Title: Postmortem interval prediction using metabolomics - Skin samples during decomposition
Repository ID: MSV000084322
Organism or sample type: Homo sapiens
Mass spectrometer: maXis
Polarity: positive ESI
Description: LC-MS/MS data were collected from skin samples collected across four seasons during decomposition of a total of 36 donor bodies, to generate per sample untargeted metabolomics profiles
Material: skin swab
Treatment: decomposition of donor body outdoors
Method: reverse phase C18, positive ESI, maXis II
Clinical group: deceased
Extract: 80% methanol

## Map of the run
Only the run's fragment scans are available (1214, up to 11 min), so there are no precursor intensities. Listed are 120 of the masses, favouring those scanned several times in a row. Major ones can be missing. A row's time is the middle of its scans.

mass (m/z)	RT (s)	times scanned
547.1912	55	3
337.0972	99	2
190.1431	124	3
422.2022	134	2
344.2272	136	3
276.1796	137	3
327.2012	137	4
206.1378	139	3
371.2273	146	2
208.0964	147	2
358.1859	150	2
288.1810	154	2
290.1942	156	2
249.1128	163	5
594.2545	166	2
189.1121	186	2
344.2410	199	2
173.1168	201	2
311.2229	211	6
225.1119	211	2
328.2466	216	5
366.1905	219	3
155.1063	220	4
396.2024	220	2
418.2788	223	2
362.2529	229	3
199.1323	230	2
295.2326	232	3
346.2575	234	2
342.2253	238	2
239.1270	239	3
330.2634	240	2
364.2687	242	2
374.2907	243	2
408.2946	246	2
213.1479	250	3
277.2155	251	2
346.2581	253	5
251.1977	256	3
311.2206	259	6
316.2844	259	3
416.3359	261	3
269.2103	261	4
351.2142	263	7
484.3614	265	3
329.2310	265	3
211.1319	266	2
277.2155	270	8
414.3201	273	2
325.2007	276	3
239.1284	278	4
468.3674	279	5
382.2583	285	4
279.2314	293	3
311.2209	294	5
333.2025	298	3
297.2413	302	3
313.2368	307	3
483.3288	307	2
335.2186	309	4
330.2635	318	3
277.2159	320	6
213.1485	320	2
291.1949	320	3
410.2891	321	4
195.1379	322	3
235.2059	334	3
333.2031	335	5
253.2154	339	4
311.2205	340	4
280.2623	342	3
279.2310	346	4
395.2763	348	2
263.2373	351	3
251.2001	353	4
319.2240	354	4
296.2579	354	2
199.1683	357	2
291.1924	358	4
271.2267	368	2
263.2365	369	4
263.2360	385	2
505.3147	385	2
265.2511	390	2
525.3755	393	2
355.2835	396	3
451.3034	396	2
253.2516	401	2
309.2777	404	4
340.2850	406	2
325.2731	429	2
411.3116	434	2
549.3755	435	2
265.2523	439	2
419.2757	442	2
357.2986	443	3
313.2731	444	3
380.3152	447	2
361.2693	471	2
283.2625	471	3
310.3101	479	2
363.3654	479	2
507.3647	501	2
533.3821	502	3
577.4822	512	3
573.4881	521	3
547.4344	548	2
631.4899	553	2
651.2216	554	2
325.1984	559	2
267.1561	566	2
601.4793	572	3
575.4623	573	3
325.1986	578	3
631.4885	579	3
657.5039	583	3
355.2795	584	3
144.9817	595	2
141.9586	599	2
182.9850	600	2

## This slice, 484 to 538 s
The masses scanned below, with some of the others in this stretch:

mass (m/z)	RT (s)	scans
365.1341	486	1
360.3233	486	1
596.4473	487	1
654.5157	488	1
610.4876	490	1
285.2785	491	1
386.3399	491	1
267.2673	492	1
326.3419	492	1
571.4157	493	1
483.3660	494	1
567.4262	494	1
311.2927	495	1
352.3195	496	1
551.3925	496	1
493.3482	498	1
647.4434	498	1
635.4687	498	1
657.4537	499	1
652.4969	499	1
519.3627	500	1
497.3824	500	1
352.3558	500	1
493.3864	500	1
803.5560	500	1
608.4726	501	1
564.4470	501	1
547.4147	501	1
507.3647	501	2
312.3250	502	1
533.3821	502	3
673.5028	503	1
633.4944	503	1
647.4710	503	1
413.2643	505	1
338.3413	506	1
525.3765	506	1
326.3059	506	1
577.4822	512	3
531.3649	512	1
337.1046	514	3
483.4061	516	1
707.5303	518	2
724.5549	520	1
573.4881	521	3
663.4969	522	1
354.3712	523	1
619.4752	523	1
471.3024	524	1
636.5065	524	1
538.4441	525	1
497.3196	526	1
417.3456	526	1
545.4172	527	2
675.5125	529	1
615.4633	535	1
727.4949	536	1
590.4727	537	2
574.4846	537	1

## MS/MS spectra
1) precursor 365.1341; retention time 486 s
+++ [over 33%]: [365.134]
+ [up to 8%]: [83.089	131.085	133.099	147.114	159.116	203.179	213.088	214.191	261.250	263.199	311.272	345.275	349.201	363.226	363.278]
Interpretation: Tentative composition C20H22NaO5+. This ion alone may not settle the call.

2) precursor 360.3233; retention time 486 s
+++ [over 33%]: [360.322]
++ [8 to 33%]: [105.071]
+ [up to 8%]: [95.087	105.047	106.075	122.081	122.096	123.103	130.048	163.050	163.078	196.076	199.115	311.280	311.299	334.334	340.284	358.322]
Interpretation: Low-mass fragments fit 122.081 C4H12NO3+, 95.087 C7H11+. Candidate ion formulas, none certain: C24H42NO+ 0.34.

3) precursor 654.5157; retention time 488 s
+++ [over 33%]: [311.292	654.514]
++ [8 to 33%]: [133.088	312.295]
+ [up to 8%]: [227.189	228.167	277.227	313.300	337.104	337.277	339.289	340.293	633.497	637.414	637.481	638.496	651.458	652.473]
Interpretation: Likely formula C34H68O10 ([M+NH4]+, ion C34H72NO10+). (p = 0.75).
Fragment ions: 311.292 = C20H39O2+ | 339.289 = C21H39O3+ | 654.514 = precursor
Candidates for C34H68O10 [M+NH4]+, with the chance of each: CCCCCCCCCCCCCCCCCC(=O)OCCOCCOCCOCCOCCOCCOCCOCCO, p=48% | not listed, p=52%

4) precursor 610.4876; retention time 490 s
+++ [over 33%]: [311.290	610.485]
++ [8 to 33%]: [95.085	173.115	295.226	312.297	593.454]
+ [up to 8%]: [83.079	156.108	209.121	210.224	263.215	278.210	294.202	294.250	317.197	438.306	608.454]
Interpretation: Composition C32H68NO9+; not identified further. This ion alone may not settle the call. Some main peaks are unassigned, so the spectrum may be mixed.

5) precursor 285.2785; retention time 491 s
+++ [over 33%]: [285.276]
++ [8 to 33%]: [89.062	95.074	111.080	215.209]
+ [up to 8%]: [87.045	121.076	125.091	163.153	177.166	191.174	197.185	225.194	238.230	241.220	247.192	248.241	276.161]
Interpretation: Tentative composition C18H37O2+. This scan alone may not settle the call.

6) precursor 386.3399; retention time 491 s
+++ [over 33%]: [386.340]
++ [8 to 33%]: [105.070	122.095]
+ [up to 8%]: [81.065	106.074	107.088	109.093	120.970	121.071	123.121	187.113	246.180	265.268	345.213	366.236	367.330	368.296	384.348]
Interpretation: Composition C26H44NO+; not identified further.

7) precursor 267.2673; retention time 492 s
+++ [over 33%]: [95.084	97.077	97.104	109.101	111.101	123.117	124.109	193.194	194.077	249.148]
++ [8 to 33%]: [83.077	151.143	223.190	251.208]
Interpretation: Tentative composition C18H35O+.

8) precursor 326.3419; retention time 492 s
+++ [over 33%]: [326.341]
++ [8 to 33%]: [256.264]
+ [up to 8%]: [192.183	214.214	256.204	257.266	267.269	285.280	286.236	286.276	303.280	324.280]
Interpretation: [M+H]+ of C21H43NO; a weak lead is amylamine-C16:0, CCCCCCCCCCCCCCCC(=O)NCCCCC or something close to it. (p = 0.63).
Fragment ions: 256.264 = C16H34NO+ (C5H10 lost) | 267.269 = C18H35O+ (C3H9N lost) | 326.341 = precursor
Candidates for C21H43NO [M+H]+, with the chance of each: amylamine-C16:0, CCCCCCCCCCCCCCCC(=O)NCCCCC, p=9% | CCCCCCCCCCCCCCCC(=O)NCC(C)CC (in silico), p=4% | N-(3-methylbutyl)hexadecanamide, CCCCCCCCCCCCCCCC(=O)NCCC(C)C, p=4% | not listed, p=83%

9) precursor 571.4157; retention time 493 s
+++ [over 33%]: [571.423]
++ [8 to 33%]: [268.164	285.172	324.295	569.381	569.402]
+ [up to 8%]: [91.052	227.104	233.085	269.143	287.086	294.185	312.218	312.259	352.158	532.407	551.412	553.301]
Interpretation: Tentative composition C30H60NaO8+. This ion alone may not settle the call.

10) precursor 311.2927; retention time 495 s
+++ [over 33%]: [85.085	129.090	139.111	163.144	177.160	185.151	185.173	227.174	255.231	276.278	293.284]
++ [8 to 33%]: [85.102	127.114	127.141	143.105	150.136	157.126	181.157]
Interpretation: Tentative composition C20H39O2+. Some main peaks are unassigned, so the spectrum may be mixed.

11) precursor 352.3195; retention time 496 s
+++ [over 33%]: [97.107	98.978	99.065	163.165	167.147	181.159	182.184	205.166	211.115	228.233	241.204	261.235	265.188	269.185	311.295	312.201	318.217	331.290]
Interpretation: Tentative composition C22H42NO2+.

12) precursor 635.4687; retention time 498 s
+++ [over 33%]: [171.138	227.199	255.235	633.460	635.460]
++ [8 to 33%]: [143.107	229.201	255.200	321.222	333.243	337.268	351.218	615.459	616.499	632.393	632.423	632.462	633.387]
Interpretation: Tentative composition C34H67O10+. This scan alone may not settle the call.

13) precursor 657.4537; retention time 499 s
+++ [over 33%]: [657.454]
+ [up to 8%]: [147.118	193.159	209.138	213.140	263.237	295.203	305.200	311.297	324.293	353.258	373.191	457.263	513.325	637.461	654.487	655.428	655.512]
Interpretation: Composition C34H66NaO10+; not identified further. This ion alone may not settle the call.

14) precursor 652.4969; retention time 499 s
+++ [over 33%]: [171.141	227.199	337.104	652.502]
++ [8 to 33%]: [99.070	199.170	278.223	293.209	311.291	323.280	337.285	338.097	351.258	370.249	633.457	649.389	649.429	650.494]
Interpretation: Composition C34H70NO10+; not identified further. This scan alone may not settle the call.

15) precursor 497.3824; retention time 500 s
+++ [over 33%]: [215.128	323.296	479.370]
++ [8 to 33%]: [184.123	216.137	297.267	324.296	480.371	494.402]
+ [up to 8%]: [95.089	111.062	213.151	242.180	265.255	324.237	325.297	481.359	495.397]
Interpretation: Tentative composition C29H53O6+. (p = 0.63).
Fragment ions: 213.151 = C12H21O3+ | 215.128 = C11H19O4+ | 265.255 = C18H33O+ | 323.296 = C21H39O2+ | 479.370 = C29H51O5+ (H2O lost)

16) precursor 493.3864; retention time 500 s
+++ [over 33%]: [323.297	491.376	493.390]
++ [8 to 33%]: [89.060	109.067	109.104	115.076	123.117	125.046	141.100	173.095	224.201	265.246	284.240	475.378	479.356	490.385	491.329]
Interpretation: Mass differences fit H2O to 475.378. Low-mass fragments fit 89.060 C4H9O2+.

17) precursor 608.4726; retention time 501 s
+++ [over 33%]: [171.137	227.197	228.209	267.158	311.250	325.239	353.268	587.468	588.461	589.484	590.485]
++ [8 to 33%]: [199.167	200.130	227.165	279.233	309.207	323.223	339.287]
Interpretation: Composition C32H66NO9+; not identified further. This scan alone may not settle the call. Some main peaks are unassigned, so the spectrum may be mixed.

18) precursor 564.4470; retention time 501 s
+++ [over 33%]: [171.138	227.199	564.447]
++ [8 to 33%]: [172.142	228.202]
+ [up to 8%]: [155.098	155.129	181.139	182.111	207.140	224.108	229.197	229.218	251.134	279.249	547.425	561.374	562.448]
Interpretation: [M+NH4]+ of C30H58O8; a weak lead is CCCCCCCCCCCC(=O)OCCOCCOCCOCCOCCOC(=O)CCCCCCC or something close to it. (p = 0.69).
Fragment ions: 171.138 = C10H19O2+ | 227.199 = C14H27O2+ | 564.447 = precursor

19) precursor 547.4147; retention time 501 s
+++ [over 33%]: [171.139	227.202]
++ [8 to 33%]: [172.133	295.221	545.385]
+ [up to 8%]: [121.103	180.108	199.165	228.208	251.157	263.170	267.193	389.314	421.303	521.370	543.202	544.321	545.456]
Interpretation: [M+H]+ of C30H58O8; a weak lead is CCCCCCCCCCCC(=O)OCCOCCOCCOCCOCCOC(=O)CCCCCCC or something close to it. This scan alone may not settle the call. (p = 0.61).
Fragment ions: 121.103 = C9H13+ | 171.139 = C10H19O2+ | 227.202 = C14H27O2+

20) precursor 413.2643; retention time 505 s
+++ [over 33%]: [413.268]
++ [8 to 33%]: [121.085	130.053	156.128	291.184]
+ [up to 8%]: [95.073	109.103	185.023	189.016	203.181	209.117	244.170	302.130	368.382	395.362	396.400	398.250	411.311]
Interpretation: Tentative composition C24H38NaO4+. This scan alone may not settle the call.

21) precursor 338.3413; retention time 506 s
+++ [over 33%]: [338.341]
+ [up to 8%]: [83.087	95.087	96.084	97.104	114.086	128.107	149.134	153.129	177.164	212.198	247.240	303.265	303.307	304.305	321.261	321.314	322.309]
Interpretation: Likely the lipid FA 22:1 amide (C22H43NO, [M+H]+).

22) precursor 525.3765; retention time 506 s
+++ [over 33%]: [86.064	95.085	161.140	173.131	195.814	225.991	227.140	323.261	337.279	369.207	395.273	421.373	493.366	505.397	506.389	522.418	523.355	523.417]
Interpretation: Composition C28H54NaO7+; not identified further. This ion alone may not settle the call.

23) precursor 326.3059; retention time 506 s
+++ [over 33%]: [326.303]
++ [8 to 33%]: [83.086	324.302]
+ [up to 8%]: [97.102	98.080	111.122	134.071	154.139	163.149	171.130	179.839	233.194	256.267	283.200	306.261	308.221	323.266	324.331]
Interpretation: Tentative composition C20H40NO2+.

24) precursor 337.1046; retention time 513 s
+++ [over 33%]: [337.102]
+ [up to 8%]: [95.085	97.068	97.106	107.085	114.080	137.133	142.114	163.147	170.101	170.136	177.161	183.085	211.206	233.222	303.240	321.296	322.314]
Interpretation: Tentative composition C18H18NaO5+. This ion alone may not settle the call.

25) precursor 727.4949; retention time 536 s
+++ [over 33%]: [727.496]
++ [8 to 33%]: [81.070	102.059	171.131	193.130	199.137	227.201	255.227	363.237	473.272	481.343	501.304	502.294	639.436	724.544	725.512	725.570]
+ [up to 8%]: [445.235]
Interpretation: Low-mass fragments fit 81.070 C6H9+.

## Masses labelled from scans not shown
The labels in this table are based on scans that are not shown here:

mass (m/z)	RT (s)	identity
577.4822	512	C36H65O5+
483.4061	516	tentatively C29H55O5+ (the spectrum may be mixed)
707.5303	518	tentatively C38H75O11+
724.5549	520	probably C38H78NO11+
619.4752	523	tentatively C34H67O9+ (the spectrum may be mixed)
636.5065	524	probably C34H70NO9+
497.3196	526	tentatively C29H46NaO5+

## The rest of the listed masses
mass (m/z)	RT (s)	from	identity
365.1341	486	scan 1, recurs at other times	tentatively C20H22NaO5+ (perhaps background, or a peak's tail)
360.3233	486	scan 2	unassigned
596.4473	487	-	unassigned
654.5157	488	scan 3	probably C34H68O10 [M+NH4]+
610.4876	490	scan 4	probably C32H68NO9+ (the spectrum may be mixed)
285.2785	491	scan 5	tentatively C18H37O2+
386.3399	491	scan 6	probably C26H44NO+
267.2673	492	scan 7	tentatively C18H35O+
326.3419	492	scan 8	tentatively amylamine-C16:0 or an isomer, C21H43NO [M+H]+, usually a lab contaminant
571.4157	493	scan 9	tentatively C30H60NaO8+
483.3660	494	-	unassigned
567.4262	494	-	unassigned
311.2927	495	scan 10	tentatively C20H39O2+ (the spectrum may be mixed)
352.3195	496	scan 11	tentatively C22H42NO2+
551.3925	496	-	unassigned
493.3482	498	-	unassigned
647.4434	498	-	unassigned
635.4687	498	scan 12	tentatively C34H67O10+
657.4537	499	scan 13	probably C34H66NaO10+
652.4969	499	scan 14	probably C34H70NO10+
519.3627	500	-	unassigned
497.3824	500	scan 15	tentatively C29H53O6+
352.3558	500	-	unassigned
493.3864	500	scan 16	unassigned
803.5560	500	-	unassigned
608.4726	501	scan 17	probably C32H66NO9+ (the spectrum may be mixed)
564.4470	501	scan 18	tentatively CCCCCCCCCCCC(=O)OCCOCCOCCOCCOCCOC(=O)CCCCCCC or an isomer, C30H58O8 [M+NH4]+, usually a lab contaminant
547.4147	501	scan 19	tentatively CCCCCCCCCCCC(=O)OCCOCCOCCOCCOCCOC(=O)CCCCCCC or an isomer, C30H58O8 [M+H]+, usually a lab contaminant
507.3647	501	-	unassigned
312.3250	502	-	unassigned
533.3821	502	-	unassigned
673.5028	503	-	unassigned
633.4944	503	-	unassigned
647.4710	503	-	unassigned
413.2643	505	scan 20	tentatively C24H38NaO4+
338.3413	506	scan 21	likely FA 22:1 amide, C22H43NO [M+H]+, usually a lab contaminant
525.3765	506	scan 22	probably C28H54NaO7+
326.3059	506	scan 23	tentatively C20H40NO2+
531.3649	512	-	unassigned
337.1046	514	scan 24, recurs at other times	tentatively C18H18NaO5+ (perhaps background, or a peak's tail)
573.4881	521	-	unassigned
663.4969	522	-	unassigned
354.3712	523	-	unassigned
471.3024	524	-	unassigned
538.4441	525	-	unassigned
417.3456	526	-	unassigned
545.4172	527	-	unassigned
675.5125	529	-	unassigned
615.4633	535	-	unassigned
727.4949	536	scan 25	unassigned
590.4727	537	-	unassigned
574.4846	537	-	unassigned